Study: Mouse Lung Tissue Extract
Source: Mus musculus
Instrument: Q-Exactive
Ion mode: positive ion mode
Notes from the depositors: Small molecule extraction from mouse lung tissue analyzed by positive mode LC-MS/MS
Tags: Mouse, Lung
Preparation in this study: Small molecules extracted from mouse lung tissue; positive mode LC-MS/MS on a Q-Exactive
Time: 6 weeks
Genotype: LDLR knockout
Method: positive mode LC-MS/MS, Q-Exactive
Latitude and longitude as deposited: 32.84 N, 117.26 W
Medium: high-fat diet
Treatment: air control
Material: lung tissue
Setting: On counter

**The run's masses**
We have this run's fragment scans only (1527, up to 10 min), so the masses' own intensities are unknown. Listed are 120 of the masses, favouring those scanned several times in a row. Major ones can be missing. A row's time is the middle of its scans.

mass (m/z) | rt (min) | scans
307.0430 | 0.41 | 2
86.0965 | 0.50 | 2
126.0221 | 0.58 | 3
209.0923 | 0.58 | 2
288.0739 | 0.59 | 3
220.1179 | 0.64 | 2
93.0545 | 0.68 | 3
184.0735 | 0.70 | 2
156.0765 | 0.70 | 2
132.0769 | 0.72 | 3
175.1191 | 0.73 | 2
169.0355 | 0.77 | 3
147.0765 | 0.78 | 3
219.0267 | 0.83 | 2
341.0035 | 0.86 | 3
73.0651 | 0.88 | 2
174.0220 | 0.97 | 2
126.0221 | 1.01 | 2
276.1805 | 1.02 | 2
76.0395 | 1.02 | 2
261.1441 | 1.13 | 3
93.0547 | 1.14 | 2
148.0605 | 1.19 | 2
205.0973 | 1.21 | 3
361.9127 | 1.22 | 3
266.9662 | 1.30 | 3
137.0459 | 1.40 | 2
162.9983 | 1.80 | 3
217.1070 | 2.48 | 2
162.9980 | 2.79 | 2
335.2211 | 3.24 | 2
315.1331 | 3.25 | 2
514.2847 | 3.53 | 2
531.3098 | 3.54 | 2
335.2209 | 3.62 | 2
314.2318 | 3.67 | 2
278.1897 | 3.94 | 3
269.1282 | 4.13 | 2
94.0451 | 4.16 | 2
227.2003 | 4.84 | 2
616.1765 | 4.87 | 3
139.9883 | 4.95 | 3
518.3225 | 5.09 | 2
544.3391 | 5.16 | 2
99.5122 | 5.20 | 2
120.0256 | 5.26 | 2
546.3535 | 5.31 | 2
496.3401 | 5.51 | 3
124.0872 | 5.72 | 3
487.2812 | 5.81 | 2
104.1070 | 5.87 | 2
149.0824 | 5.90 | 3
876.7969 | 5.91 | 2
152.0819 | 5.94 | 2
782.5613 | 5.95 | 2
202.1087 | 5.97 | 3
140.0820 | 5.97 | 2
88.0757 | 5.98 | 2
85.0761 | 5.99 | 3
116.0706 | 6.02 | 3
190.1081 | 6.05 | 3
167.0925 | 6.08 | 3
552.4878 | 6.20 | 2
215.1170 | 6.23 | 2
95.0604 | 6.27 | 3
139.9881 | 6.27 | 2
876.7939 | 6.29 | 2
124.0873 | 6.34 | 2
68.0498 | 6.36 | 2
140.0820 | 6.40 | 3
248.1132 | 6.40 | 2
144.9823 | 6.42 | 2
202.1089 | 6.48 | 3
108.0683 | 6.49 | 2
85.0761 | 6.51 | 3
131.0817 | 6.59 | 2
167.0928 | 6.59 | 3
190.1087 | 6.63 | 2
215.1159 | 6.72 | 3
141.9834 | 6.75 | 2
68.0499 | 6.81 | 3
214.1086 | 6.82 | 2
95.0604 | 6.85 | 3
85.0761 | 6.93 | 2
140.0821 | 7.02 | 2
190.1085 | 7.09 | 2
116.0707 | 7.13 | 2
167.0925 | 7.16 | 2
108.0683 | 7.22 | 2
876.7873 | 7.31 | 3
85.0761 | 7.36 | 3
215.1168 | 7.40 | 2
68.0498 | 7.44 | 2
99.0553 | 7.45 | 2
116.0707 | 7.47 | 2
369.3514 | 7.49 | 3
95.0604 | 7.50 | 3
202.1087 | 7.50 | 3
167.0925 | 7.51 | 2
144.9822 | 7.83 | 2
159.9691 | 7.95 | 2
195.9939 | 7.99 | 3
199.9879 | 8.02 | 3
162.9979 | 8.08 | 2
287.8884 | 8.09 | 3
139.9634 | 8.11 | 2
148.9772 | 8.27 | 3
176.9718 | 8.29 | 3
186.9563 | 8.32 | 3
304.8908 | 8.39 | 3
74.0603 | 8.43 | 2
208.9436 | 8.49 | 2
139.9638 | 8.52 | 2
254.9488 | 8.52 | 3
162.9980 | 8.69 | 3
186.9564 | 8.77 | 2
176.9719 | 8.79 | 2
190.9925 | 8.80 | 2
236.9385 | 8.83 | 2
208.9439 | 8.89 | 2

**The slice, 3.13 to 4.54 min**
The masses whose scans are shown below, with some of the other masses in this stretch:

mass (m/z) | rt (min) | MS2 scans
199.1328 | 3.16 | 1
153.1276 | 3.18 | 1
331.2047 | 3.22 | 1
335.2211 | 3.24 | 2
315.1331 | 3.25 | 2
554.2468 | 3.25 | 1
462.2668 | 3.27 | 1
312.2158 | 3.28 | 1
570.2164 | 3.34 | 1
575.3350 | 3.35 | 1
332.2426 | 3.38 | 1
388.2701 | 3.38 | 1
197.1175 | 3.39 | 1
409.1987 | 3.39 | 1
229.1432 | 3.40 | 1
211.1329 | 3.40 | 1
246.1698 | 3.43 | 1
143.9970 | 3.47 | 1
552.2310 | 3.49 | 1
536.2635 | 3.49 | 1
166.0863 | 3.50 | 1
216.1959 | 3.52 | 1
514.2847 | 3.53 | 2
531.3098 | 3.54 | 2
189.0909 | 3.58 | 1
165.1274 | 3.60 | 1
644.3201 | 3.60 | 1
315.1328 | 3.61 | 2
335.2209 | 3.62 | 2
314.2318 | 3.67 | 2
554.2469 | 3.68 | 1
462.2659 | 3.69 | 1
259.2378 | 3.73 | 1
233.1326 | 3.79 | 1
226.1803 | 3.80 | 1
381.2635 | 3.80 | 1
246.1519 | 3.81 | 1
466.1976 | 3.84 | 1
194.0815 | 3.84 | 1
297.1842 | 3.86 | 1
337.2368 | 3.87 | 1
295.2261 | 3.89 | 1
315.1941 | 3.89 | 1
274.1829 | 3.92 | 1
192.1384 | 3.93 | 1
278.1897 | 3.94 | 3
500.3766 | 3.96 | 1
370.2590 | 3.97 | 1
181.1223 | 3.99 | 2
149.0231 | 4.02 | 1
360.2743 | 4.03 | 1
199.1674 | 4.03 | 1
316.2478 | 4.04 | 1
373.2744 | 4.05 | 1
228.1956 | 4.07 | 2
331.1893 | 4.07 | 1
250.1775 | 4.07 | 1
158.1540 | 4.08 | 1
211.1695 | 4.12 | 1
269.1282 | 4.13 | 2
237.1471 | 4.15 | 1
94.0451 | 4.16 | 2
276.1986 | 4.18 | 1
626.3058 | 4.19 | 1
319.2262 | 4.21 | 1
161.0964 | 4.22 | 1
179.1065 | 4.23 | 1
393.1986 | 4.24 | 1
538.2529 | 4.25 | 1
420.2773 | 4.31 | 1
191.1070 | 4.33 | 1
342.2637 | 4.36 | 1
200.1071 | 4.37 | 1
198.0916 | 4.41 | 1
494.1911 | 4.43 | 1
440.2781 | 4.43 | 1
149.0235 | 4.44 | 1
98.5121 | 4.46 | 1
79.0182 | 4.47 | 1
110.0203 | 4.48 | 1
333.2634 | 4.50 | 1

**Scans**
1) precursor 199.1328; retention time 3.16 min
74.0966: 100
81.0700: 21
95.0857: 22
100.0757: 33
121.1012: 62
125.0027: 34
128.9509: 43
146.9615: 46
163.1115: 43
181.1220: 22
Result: Ion formula probably C11H19O3+. This scan alone may not settle the call. Some main peaks are unassigned, so the spectrum may be mixed.

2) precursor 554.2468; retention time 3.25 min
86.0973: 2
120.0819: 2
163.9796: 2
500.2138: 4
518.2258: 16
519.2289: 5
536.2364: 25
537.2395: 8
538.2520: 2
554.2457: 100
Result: Mass differences fit H2O to 536.2364, 2 H2O to 518.2258, 3 H2O to 500.2138. Fragments with one fitting formula: 120.0819 C8H10N+, 86.0973 C5H12N+. Formula: undetermined. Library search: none.

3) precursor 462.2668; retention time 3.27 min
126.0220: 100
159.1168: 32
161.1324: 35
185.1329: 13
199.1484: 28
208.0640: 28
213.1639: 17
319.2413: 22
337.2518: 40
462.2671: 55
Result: Ion formula probably C26H40NO4S+. (p = 0.64).
Annotated peaks: 126.0220 C2H8NO3S+; 159.1168 C12H15+; 161.1324 C12H17+; 185.1329 C14H17+; 199.1484 C15H19+; 208.0640 C7H14NO4S+; 213.1639 C16H21+; 319.2413 C24H31+; 337.2518 C24H33O+; 462.2671 C26H40NO4S+ (precursor)

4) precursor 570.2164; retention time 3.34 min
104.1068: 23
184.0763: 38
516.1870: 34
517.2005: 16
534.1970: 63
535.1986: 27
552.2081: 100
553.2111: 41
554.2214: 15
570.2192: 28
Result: Mass differences fit H2O to 552.2081, 2 H2O to 534.1970, 3 H2O to 516.1870. Fragments with one fitting formula: 104.1068 C5H14NO+. Formula: undetermined. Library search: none.

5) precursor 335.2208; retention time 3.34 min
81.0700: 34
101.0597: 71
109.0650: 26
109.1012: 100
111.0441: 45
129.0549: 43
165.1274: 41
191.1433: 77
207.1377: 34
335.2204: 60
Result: The ion is C20H31O4+. (p = 1.00).
Annotated peaks: 81.0700 C6H9+; 101.0597 C5H9O2+; 109.0650 C7H9O+; 109.1012 C8H13+; 111.0441 C6H7O2+; 129.0549 C6H9O3+; 165.1274 C11H17O+; 191.1433 C13H19O+; 207.1377 C13H19O2+; 335.2204 C20H31O4+ (precursor)

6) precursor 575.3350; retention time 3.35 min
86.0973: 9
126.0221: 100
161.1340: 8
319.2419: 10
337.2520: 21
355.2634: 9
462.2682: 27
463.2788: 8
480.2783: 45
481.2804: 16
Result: Fragments with one fitting formula: 86.0973 C5H12N+. Formula: undetermined. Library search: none. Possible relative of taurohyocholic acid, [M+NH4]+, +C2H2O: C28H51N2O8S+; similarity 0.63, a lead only.

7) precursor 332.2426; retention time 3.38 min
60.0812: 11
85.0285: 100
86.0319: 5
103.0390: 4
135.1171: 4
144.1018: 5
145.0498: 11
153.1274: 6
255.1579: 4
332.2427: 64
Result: CAR 10:0;O, C17H33NO5, [M+H]+; acylcarnitine by its class-specific fragments. Only the carbons, unsaturation and extra oxygens of the chain are known.
Annotated peaks: 60.0812 C3H10N+; 85.0285 C4H5O2+; 103.0390 C4H7O3+; 135.1171 C10H15+; 144.1018 C7H14NO2+; 145.0498 C6H9O4+; 153.1274 C10H17O+; 255.1579 C14H23O4+; 332.2427 C17H34NO5+ (precursor)

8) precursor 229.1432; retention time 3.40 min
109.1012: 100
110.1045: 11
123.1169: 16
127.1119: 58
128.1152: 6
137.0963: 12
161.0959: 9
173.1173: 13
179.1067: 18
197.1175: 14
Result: C12H21O4+; most likely C12H20O4 as [M+H]+. No structure assigned. (p = 0.99).
Annotated peaks: 109.1012 C8H13+; 123.1169 C9H15+; 127.1119 C8H15O+; 137.0963 C9H13O+ (loss of C3H8O3); 161.0959 C11H13O+; 173.1173 C9H17O3+ (loss of C3H4O); 179.1067 C11H15O2+; 197.1175 C11H17O3+ (loss of CH4O)

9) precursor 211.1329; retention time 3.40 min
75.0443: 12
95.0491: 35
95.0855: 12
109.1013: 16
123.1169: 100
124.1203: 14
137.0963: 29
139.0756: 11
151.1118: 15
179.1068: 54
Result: Appears at about the same time as scan 8, and the two masses fit one molecule, C12H20O4, as [M+H]+ there and [M+H-H2O]+ here. So this ion is probably C12H19O3+.
Annotated peaks: 75.0443 C3H7O2+; 95.0491 C6H7O+; 95.0855 C7H11+; 109.1013 C8H13+; 123.1169 C9H15+ (loss of C3H4O3); 137.0963 C9H13O+ (loss of C3H6O2); 139.0756 C8H11O2+ (loss of C4H8O); 151.1118 C10H15O+ (loss of C2H4O2); 179.1068 C11H15O2+ (loss of CH4O)

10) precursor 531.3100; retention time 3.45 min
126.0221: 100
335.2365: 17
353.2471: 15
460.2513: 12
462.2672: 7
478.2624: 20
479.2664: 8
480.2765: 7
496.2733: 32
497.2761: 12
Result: Ion formula probably C26H47N2O7S+. (p = 0.67).
Annotated peaks: 126.0221 C2H8NO3S+; 460.2513 C26H38NO4S+; 478.2624 C26H40NO5S+ (loss of 2 H2O + NH3); 496.2733 C26H42NO6S+ (loss of H2O + NH3)
Structure candidates for C26H43NO7S [M+NH4]+, most likely first: CC(CCC(=O)NCCS(=O)(=O)O)C1CCC2C3C(=O)C(O)C4CC(O)CCC4(C)C3CCC12C (in silico), p=14%; not listed, p=86%

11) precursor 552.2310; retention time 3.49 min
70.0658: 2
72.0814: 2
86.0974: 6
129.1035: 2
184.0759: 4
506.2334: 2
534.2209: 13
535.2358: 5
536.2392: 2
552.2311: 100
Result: Mass differences fit H2O to 534.2209. Fragments with one fitting formula: 86.0974 C5H12N+, 72.0814 C4H10N+, 70.0658 C4H8N+. Formula: undetermined. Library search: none.

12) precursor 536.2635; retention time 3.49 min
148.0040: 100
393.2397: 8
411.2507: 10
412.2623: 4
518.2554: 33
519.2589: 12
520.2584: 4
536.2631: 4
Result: [M+Na]+ of C26H43NO7S; a weak lead is CC(CCC(=O)NCCS(=O)(=O)O)C1CCC2C3C(O)CC4CC(O)CCC4(C)C3CC(=O)C12C or something close to it. (p = 0.64).
Annotated peaks: 411.2507 C24H36NaO4+; 518.2554 C26H41NNaO6S+ (loss of H2O); 536.2631 C26H43NNaO7S+ (precursor)

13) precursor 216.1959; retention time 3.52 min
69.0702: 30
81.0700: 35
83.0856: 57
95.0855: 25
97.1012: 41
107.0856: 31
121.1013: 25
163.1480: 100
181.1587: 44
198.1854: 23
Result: The ion is C12H26NO2+. (p = 1.00).
Annotated peaks: 69.0702 C5H9+; 81.0700 C6H9+; 83.0856 C6H11+; 95.0855 C7H11+; 97.1012 C7H13+; 107.0856 C8H11+; 121.1013 C9H13+; 163.1480 C12H19+ (loss of 2 H2O + NH3); 181.1587 C12H21O+ (loss of H2O + NH3); 198.1854 C12H24NO+ (loss of H2O)

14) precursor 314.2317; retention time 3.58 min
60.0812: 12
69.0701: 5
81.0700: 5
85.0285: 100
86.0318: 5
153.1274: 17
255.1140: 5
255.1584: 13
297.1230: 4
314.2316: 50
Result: Lipid: CAR 10:1 (C17H31NO4, [M+H]+).
Annotated peaks: 60.0812 C3H10N+; 69.0701 C5H9+; 81.0700 C6H9+; 85.0285 C4H5O2+; 153.1274 C10H17O+; 255.1584 C14H23O4+ (loss of C3H9N); 314.2316 C17H32NO4+ (precursor)

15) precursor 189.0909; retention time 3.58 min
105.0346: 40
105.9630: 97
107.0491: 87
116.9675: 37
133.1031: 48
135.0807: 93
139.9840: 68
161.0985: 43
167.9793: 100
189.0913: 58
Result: The ion is C12H13O2+.

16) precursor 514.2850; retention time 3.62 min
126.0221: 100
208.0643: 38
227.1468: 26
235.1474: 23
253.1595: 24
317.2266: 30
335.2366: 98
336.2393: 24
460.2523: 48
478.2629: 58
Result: Elutes with scan 12, and together they fit one molecule, C26H43NO7S, as [M+Na]+ there and [M+H]+ here. Without that clue: [M+H]+ of C26H43NO7S; best candidate, uncertain: 7-oxo-taurodeoxycholate, CC(CCC(=O)NCCS(=O)(=O)O)C1CCC2C3C(=O)CC4CC(O)CCC4(C)C3CC(O)C12C. (p = 0.52).
Annotated peaks: 126.0221 C2H8NO3S+; 208.0643 C7H14NO4S+; 227.1468 C13H23OS+; 235.1474 C18H19+; 253.1595 C18H21O+; 317.2266 C24H29+; 335.2366 C24H31O+; 460.2523 C26H38NO4S+ (loss of 3 H2O); 478.2629 C26H40NO5S+ (loss of 2 H2O)
Structure candidates for C26H43NO7S [M+H]+, most likely first: 7-oxo-taurodeoxycholate, CC(CCC(=O)NCCS(=O)(=O)O)C1CCC2C3C(=O)CC4CC(O)CCC4(C)C3CC(O)C12C, p=52%; not listed, p=48%

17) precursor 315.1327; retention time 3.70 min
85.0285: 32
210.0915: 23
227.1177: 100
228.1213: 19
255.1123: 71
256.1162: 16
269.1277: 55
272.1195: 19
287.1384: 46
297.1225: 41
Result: C17H19N2O4+; most likely C17H18N2O4 as [M+H]+. No structure assigned. (p = 0.94).
Annotated peaks: 85.0285 C4H5O2+; 210.0915 C14H12NO+; 227.1177 C14H15N2O+ (loss of C3H4O3); 255.1123 C15H15N2O2+ (loss of C2H4O2); 269.1277 C16H17N2O2+ (loss of CH2O2); 287.1384 C16H19N2O3+ (loss of CO); 297.1225 C17H17N2O3+ (loss of H2O)
Structure candidates for C17H18N2O4 [M+H]+, most likely first: C=CC1=C(C)C(=O)NC1=Cc1[nH]c(C=O)c(CCC(=O)O)c1C, p=18%; C=CC1=C(C)C(=Cc2[nH]c(C=O)c(CCC(=O)O)c2C)NC1=O, p=9%; not listed, p=73%

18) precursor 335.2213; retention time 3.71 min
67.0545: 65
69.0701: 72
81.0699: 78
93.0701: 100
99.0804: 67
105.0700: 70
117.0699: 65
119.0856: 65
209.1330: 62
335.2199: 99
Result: The ion is C20H31O4+. (p = 1.00).
Annotated peaks: 67.0545 C5H7+; 69.0701 C5H9+; 81.0699 C6H9+; 93.0701 C7H9+; 99.0804 C6H11O+; 105.0700 C8H9+; 117.0699 C9H9+; 119.0856 C9H11+; 335.2199 C20H31O4+ (precursor)

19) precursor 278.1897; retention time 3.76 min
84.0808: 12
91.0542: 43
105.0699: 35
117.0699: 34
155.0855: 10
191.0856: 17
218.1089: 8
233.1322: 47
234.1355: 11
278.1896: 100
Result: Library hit: Amitriptyline; C20H23N; [M+H]+; CN(C)CCC=C1c2ccccc2CCc2ccccc21.
Annotated peaks: 84.0808 C5H10N+; 91.0542 C7H7+ benzyl/tropylium; 105.0699 C8H9+; 117.0699 C9H9+; 155.0855 C12H11+; 191.0856 C15H11+ (loss of C5H13N); 218.1089 C17H14+•; 233.1322 C18H17+ (loss of C2H7N); 278.1896 C20H24N+ (precursor)

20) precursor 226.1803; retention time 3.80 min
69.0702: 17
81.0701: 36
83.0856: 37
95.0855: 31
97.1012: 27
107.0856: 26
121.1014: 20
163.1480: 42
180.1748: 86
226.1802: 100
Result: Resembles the [M+H-H2O]+ spectrum of FA 13:1;O2 (m/z 227.1642); the precursor differs by +HN -O. Ion formula C13H24NO2+. Probably O replaced by NH (such as acid to amide); the site is not known. The link is tentative.
Annotated peaks: 69.0702 C5H9+; 81.0701 C6H9+; 83.0856 C6H11+; 95.0855 C7H11+; 97.1012 C7H13+; 107.0856 C8H11+; 121.1014 C9H13+; 163.1480 C12H19+ (loss of CH5NO2); 180.1748 C12H22N+ (loss of CH2O2); 226.1802 C13H24NO2+ (precursor)

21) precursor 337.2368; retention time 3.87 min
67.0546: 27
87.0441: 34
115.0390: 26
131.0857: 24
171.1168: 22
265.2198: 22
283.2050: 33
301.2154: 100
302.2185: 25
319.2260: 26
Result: The ion is C20H33O4+. (p = 1.00).
Annotated peaks: 67.0546 C5H7+; 87.0441 C4H7O2+; 115.0390 C5H7O3+; 131.0857 C10H11+; 171.1168 C13H15+; 283.2050 C20H27O+ (loss of 3 H2O); 301.2154 C20H29O2+ (loss of 2 H2O); 319.2260 C20H31O3+ (loss of H2O)

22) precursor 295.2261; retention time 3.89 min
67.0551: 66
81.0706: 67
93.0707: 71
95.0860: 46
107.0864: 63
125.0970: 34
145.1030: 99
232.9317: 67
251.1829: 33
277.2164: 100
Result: C18H31O3+; most likely C18H30O3 as [M+H]+. No structure assigned. (p = 0.82).
Annotated peaks: 67.0551 C5H7+; 81.0706 C6H9+; 93.0707 C7H9+; 95.0860 C7H11+; 107.0864 C8H11+; 125.0970 C8H13O+; 277.2164 C18H29O2+ (loss of H2O)

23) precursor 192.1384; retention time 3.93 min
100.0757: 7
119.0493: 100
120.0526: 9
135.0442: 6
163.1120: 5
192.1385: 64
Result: The ion is C12H18NO+. (p = 1.00).
Annotated peaks: 100.0757 C5H10NO+ (loss of C7H8); 119.0493 C8H7O+ (loss of C4H11N); 163.1120 C11H15O+ (loss of CH3N); 192.1385 C12H18NO+ (precursor)

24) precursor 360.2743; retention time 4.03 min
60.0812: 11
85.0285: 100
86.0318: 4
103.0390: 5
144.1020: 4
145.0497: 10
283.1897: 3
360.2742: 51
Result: [M+H]+ of CAR 12:0;O, C19H37NO5 (rule-based lipid annotation). Only the carbons, unsaturation and extra oxygens of the chain are known.
Annotated peaks: 60.0812 C3H10N+; 85.0285 C4H5O2+; 103.0390 C4H7O3+; 144.1020 C7H14NO2+; 145.0497 C6H9O4+; 360.2742 C19H38NO5+ (precursor)

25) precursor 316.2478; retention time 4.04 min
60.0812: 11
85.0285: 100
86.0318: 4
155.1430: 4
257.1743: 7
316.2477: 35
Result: Lipid CAR 10:0 (C17H33NO4, [M+H]+), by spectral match.
Annotated peaks: 60.0812 C3H10N+; 85.0285 C4H5O2+; 155.1430 C10H19O+; 257.1743 C14H25O4+ (loss of C3H9N); 316.2477 C17H34NO4+ (precursor)

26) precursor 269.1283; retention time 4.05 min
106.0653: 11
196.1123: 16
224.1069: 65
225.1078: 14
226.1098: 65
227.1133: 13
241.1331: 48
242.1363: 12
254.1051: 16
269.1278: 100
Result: C16H17N2O2+; most likely C16H16N2O2 as [M+H]+. No structure assigned. (p = 0.86).
Annotated peaks: 106.0653 C7H8N+; 196.1123 C14H14N+ (loss of C2H3NO2); 224.1069 C15H14NO+ (loss of CH3NO); 226.1098 C14H14N2O+•; 241.1331 C15H17N2O+ (loss of CO); 254.1051 C15H14N2O2+•; 269.1278 C16H17N2O2+ (precursor)

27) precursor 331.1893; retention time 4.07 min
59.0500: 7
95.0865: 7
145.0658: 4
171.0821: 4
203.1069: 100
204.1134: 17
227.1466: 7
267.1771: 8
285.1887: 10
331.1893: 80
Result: [M+H]+ of C20H26O4; best candidate, uncertain: 15-Hydroxy-7-oxodehydroabietic acid, CC(C)(O)c1ccc2c(c1)C(=O)CC1C(C)(C(=O)O)CCCC21C. (p = 0.61).
Annotated peaks: 59.0500 C3H7O+; 95.0865 C7H11+; 145.0658 C10H9O+; 203.1069 C13H15O2+; 204.1134 C13H16O2+•; 331.1893 C20H27O4+ (precursor)
Structure candidates for C20H26O4 [M+H]+, most likely first: 15-Hydroxy-7-oxodehydroabietic acid, CC(C)(O)c1ccc2c(c1)C(=O)CC1C(C)(C(=O)O)CCCC21C, p=61%; not listed, p=39%

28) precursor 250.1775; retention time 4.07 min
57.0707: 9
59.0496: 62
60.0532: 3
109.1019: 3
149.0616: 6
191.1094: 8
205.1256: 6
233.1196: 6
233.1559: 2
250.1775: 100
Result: [M+Na]+ of C13H25NO2; a weak lead is 13-aminotridec-8-enoic acid, NCCCCC=CCCCCCCC(=O)O or something close to it. (p = 0.60). Likely class: Fatty Acyls. This ion alone may not settle the call.
Annotated peaks: 57.0707 C4H9+; 59.0496 C3H7O+; 109.1019 C8H13+; 250.1775 C13H25NNaO2+ (precursor)

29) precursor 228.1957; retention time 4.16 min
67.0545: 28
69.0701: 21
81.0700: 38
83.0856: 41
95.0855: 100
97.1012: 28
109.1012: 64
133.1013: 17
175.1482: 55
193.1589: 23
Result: Comes out with scan 28, and together they fit one molecule, C13H25NO2, as [M+Na]+ there and [M+H]+ here. That would make the ion C13H26NO2+.
Annotated peaks: 67.0545 C5H7+; 69.0701 C5H9+; 81.0700 C6H9+; 83.0856 C6H11+; 95.0855 C7H11+; 97.1012 C7H13+; 109.1012 C8H13+; 133.1013 C10H13+; 175.1482 C13H19+ (loss of 2 H2O + NH3); 193.1589 C13H21O+ (loss of H2O + NH3)

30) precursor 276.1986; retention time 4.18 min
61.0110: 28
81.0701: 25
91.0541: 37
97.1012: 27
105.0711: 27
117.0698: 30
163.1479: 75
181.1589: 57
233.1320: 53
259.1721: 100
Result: Mass differences fit NH3 to 259.1721. Candidate ion formulas, none certain: C14H30NO2S+ 0.67. If right, neutral C14H29NO2S, [M+H]+. Assuming C14H30NO2S+: assigned ions: 259.1721 C14H27O2S+, 181.1589 C12H21O+, 163.1479 C12H19+, 117.0698 C9H9+, 105.0711 C8H9+, 97.1012 C7H13+, 91.0541 C7H7+, 81.0701 C6H9+, 61.0110 C2H5S+. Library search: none.

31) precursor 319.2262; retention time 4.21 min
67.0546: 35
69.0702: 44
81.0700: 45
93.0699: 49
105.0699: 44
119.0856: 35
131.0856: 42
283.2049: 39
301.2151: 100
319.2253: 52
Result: The ion is C20H31O3+. (p = 1.00).
Annotated peaks: 67.0546 C5H7+; 69.0702 C5H9+; 81.0700 C6H9+; 93.0699 C7H9+; 105.0699 C8H9+; 119.0856 C9H11+; 131.0856 C10H11+; 283.2049 C20H27O+ (loss of 2 H2O); 301.2151 C20H29O2+ (loss of H2O); 319.2253 C20H31O3+ (precursor)

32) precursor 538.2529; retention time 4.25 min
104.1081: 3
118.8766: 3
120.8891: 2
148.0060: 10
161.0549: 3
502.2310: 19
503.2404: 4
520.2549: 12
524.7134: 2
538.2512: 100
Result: Mass differences fit 2 H2O to 502.2310. Fragments with one fitting formula: 104.1081 C5H14NO+. Formula: undetermined. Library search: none.

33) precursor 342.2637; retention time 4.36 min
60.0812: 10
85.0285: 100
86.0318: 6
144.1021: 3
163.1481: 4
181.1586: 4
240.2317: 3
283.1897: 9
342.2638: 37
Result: Fragments are those of a acylcarnitine. Mass fits CAR 12:1, C19H35NO4, as [M+H]+.
Annotated peaks: 60.0812 C3H10N+; 85.0285 C4H5O2+; 163.1481 C12H19+; 181.1586 C12H21O+; 283.1897 C16H27O4+ (loss of C3H9N); 342.2638 C19H36NO4+ (precursor)

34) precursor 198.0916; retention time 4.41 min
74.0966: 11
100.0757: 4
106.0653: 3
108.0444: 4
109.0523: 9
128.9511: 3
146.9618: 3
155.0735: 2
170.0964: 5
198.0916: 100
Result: The ion is C13H12NO+. This scan alone may not settle the call.

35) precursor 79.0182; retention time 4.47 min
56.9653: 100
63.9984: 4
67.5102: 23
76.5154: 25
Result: Ion formula probably C5H3O+. Possibly formed in the source. Some main peaks are unassigned, so the spectrum may be mixed.

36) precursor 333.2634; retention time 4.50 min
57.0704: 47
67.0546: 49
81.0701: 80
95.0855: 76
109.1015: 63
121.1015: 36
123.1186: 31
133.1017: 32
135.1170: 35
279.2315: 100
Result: C18H37O5+; most likely C18H36O5 as [M+H]+. No structure assigned. (p = 0.96). Likely class: Fatty Acyls.
Annotated peaks: 57.0704 C4H9+; 67.0546 C5H7+; 81.0701 C6H9+; 95.0855 C7H11+; 109.1015 C8H13+; 121.1015 C9H13+; 133.1017 C10H13+; 135.1170 C10H15+; 279.2315 C18H31O2+ (loss of 3 H2O)
Structure candidates for C18H36O5 [M+H]+, most likely first: 9,11,12-trihydroxyoctadecanoic acid, CCCCCCC(O)C(O)CC(O)CCCCCCCC(=O)O, p=9%; 10,11,12-trihydroxyoctadecanoic acid, CCCCCCC(O)C(O)C(O)CCCCCCCCC(=O)O, p=6%; 9,10,12-trihydroxyoctadecanoic acid, CCCCCCC(O)CC(O)C(O)CCCCCCCC(=O)O, p=5%; not listed, p=80%

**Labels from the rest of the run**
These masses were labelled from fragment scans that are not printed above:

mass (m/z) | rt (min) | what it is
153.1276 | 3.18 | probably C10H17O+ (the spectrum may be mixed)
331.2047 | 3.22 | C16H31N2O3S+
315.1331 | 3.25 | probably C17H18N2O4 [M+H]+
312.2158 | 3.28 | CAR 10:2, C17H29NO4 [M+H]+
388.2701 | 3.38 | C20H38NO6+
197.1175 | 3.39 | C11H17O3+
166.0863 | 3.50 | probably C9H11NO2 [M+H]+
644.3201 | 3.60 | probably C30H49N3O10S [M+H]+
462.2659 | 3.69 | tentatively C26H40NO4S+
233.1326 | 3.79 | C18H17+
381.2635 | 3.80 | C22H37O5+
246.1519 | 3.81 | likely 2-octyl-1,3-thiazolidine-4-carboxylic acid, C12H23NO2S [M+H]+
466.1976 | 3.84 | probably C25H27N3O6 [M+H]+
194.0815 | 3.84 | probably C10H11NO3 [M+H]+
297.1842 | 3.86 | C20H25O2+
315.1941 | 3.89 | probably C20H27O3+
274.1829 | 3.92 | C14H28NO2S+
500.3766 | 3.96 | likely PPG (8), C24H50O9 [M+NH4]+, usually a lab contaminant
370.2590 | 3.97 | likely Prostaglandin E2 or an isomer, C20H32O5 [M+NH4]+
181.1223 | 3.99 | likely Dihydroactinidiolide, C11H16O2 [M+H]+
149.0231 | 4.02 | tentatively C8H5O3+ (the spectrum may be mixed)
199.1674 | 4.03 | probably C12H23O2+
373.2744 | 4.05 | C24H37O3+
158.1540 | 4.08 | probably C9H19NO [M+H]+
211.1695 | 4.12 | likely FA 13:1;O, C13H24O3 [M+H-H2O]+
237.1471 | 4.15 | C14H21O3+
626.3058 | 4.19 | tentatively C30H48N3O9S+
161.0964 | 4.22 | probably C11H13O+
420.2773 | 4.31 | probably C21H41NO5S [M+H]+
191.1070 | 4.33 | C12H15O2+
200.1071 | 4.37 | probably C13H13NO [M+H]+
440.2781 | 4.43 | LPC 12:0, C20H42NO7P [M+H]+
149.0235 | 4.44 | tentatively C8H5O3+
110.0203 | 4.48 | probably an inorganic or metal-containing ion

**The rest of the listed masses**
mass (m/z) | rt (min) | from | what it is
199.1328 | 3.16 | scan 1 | tentatively C11H19O3+ (the spectrum may be mixed)
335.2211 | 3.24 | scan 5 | C20H31O4+
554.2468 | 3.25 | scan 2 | unknown
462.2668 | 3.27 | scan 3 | tentatively C26H40NO4S+
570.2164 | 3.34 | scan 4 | unknown
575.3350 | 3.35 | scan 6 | unknown
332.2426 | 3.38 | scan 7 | CAR 10:0;O, C17H33NO5 [M+H]+
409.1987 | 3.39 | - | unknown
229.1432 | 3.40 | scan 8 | probably C12H20O4 [M+H]+
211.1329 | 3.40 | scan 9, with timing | probably [M+H-H2O]+ of the molecule that gives 229.1432 (C12H20O4)
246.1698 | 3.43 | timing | probably [M+NH4]+ of the molecule that gives 229.1432 (C12H20O4)
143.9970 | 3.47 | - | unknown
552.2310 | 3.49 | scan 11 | unknown
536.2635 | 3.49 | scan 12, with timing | tentatively CC(CCC(=O)NCCS(=O)(=O)O)C1CCC2C3C(O)CC4CC(O)CCC4(C)C3CC(=O)C12C or an isomer, C26H43NO7S [M+Na]+, though it may just be [M+Na]+ of the molecule that gives 514.2847 (tentatively 7-oxo-taurodeoxycholate)
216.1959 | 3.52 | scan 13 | C12H26NO2+
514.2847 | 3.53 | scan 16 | tentatively 7-oxo-taurodeoxycholate, C26H43NO7S [M+H]+
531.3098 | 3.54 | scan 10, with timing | probably [M+NH4]+ of the molecule that gives 514.2847 (tentatively 7-oxo-taurodeoxycholate)
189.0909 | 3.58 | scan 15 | probably C12H13O2+
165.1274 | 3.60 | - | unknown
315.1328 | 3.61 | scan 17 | probably C17H18N2O4 [M+H]+
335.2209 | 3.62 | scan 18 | C20H31O4+
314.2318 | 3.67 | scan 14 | CAR 10:1, C17H31NO4 [M+H]+
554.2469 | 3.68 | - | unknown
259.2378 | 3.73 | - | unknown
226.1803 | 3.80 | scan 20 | C13H24NO2+
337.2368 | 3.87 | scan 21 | C20H33O4+
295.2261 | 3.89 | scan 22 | probably C18H30O3 [M+H]+
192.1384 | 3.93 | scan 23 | C12H18NO+
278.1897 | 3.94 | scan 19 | putatively Amitriptyline, C20H23N [M+H]+
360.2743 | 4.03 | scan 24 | CAR 12:0;O, C19H37NO5 [M+H]+
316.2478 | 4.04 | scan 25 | putatively CAR 10:0, C17H33NO4 [M+H]+
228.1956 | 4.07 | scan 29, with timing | probably [M+H]+ of the molecule that gives 250.1775 (tentatively 13-aminotridec-8-enoic acid or an isomer)
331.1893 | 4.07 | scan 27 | tentatively 15-Hydroxy-7-oxodehydroabietic acid, C20H26O4 [M+H]+
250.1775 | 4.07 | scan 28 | tentatively 13-aminotridec-8-enoic acid or an isomer, C13H25NO2 [M+Na]+
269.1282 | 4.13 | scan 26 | probably C16H16N2O2 [M+H]+
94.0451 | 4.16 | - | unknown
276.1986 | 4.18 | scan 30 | unknown
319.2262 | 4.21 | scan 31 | C20H31O3+
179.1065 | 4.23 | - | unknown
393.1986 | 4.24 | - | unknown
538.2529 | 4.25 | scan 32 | unknown
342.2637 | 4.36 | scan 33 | CAR 12:1, C19H35NO4 [M+H]+
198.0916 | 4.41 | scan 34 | probably C13H12NO+
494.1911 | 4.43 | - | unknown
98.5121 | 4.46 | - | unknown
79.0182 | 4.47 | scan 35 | tentatively C5H3O+ (the spectrum may be mixed)
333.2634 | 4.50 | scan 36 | probably C18H36O5 [M+H]+

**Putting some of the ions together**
- At 3.40 min, 3 masses probably come from one molecule, C12H20O4: 229.1432 [M+H]+, 246.1698 [M+NH4]+ and 211.1329 [M+H-H2O]+.
- At 3.53 min, 2 masses probably come from one molecule, tentatively 7-oxo-taurodeoxycholate (C26H43NO7S): 514.2847 [M+H]+ and 531.3098 [M+NH4]+.
- At 4.07 min, 2 masses probably come from one molecule, tentatively 13-aminotridec-8-enoic acid or an isomer (C13H25NO2): 250.1775 [M+Na]+ and 228.1956 [M+H]+.